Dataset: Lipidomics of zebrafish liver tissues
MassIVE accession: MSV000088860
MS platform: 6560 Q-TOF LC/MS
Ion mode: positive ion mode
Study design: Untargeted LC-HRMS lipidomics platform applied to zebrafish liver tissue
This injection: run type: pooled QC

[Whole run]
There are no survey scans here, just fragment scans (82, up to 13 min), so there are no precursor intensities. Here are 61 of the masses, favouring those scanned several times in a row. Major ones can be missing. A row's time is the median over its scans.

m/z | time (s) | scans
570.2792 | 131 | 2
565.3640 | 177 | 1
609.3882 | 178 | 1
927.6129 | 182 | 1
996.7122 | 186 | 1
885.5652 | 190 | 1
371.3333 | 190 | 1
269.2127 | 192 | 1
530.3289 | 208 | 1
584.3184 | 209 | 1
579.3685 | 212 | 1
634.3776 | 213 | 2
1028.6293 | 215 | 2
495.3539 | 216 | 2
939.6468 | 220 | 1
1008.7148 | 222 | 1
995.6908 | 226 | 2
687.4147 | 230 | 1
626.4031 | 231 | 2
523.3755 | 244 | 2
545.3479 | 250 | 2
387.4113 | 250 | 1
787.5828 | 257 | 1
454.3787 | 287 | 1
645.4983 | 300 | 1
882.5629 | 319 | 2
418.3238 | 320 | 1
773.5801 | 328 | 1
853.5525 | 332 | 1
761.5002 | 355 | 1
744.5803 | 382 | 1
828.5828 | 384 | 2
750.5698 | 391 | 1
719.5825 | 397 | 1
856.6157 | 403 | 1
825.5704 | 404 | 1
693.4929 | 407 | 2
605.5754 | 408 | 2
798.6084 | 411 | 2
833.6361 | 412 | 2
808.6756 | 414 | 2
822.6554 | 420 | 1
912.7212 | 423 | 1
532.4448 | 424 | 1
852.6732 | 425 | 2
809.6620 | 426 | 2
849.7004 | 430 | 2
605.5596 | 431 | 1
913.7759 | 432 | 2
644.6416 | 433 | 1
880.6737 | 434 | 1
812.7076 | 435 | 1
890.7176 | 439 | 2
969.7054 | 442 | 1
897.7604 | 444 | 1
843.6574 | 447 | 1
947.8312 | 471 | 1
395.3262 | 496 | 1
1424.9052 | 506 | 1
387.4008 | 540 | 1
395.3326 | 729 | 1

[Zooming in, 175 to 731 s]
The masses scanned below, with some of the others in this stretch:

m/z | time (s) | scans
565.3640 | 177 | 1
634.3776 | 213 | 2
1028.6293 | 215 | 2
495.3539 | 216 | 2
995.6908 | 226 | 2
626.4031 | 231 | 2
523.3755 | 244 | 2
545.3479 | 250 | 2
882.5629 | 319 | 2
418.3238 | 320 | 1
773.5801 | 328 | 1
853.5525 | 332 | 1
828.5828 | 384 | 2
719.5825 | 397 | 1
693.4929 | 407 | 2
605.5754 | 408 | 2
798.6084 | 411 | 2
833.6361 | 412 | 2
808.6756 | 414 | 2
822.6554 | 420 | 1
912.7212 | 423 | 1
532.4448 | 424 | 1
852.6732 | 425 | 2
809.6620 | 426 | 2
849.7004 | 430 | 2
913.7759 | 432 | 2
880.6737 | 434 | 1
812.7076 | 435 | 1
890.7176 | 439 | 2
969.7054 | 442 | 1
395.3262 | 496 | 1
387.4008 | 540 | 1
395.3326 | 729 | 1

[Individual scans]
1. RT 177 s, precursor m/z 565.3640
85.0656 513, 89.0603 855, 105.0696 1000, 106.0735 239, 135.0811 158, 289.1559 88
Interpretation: Low-mass fragments fit 135.0811 C9H11O+, 105.0696 C8H9+, 89.0603 C4H9O2+, 85.0656 C5H9O+. Possible markers: 89.0603 (polyethylene glycol unit). Formula: undetermined. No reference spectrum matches.

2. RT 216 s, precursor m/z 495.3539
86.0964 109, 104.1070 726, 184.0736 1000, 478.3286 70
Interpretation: Low-mass fragments fit 104.1070 C5H14NO+, 86.0964 C5H12N+. Possible markers: 104.1070 (choline). Formula: undetermined. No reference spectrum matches.

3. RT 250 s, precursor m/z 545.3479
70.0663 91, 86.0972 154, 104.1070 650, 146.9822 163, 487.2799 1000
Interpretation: Low-mass fragments fit 104.1070 C5H14NO+, 86.0972 C5H12N+. Possible markers: 104.1070 (choline), 86.0972 (leucine or isoleucine immonium). Formula: undetermined. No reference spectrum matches.

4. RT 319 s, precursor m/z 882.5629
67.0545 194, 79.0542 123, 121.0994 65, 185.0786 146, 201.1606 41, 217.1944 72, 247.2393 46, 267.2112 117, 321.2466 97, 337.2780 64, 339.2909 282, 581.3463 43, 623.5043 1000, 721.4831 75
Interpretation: Low-mass fragments fit 79.0542 C6H7+, 67.0545 C5H7+. Formula: undetermined. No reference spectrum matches.

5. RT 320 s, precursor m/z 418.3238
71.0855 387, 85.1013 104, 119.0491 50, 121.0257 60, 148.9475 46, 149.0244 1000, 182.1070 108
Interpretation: Low-mass fragments fit 85.1013 C6H13+, 71.0855 C5H11+. Formula: undetermined. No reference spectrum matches.

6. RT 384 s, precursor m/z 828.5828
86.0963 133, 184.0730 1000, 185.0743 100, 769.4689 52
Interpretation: Tentative composition C45H83NO10P+. This scan alone may not settle the call.
Peaks: 184.0730 = C5H15NO4P+ | 86.0963 = C5H12N+

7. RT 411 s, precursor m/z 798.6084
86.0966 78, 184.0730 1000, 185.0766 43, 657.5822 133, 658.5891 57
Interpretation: Tentative composition C45H85NO8P+. Class: Glycerophospholipids.
Peaks: 658.5891 = C39H81NO4P+ | 657.5822 = C43H77O4+ | 184.0730 = C5H15NO4P+ | 86.0966 = C5H12N+

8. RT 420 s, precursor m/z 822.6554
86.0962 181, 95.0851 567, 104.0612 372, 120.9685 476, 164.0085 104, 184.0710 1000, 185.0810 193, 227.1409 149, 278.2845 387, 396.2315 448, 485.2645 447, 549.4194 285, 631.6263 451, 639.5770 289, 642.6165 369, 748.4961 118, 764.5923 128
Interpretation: Low-mass fragments fit 95.0851 C7H11+, 86.0962 C5H12N+. Formula: undetermined. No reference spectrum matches.

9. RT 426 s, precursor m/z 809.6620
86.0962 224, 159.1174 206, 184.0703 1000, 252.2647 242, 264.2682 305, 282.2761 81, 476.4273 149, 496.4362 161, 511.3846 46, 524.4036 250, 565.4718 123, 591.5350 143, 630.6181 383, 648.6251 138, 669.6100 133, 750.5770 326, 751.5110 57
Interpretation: Tentative composition C47H90N2O6P+.
Peaks: 750.5770 = C44H81NO6P+ (C3H9N lost) | 648.6251 = C42H82NO3+ | 630.6181 = C42H80NO2+ | 524.4036 = C27H59NO6P+ | 511.3846 = C25H56N2O6P+ | 264.2682 = C18H34N+ | 159.1174 = C12H15+ | 86.0962 = C5H12N+

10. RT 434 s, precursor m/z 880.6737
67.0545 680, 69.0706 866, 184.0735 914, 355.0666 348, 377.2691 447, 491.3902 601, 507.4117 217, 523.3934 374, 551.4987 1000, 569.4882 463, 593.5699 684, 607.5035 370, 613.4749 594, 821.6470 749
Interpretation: Low-mass fragments fit 69.0706 C5H9+, 67.0545 C5H7+. Formula: undetermined. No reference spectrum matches.

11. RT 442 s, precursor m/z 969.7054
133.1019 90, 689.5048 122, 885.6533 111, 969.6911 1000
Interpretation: Tentative composition C53H97N2O13+.
Peaks: 969.6911 = C53H97N2O13+ (precursor) | 885.6533 = C52H89N2O9+ | 133.1019 = C10H13+

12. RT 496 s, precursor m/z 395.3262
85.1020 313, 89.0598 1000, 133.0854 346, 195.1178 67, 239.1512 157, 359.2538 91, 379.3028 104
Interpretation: Low-mass fragments fit 89.0598 C4H9O2+, 85.1020 C6H13+. Possible markers: 89.0598 (polyethylene glycol unit). Formula: undetermined. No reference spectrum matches.

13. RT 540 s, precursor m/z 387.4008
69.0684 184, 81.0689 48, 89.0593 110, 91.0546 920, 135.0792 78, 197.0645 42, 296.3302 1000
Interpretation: Tentative composition C28H51+. Much of the strong signal is not assigned to this ion.

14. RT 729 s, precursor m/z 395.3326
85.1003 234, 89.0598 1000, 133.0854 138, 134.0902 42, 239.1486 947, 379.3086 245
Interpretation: Low-mass fragments fit 89.0598 C4H9O2+, 85.1003 C6H13+. Possible markers: 89.0598 (polyethylene glycol unit). Formula: undetermined. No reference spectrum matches.

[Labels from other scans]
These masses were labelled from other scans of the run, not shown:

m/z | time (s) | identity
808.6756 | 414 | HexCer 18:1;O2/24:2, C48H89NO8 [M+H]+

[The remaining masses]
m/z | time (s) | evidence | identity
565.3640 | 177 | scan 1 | unassigned
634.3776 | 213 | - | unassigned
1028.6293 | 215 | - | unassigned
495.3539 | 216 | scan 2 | unassigned
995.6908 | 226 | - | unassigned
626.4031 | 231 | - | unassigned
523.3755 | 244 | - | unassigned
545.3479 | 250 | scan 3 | unassigned
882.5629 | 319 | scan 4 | unassigned
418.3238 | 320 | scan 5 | unassigned
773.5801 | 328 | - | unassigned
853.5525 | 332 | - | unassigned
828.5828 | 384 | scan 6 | tentatively C45H83NO10P+
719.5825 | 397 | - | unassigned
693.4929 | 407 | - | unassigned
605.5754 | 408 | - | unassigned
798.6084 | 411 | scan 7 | tentatively C45H85NO8P+
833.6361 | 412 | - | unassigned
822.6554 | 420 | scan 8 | unassigned
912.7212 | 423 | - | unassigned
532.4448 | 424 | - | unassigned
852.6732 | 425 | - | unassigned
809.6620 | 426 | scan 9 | tentatively C47H90N2O6P+
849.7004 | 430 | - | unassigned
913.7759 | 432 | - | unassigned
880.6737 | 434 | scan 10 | unassigned
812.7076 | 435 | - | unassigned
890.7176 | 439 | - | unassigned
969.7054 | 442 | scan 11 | tentatively C53H97N2O13+
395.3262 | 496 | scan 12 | unassigned
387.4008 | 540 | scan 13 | tentatively C28H51+ (the spectrum may be mixed)
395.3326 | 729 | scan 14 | unassigned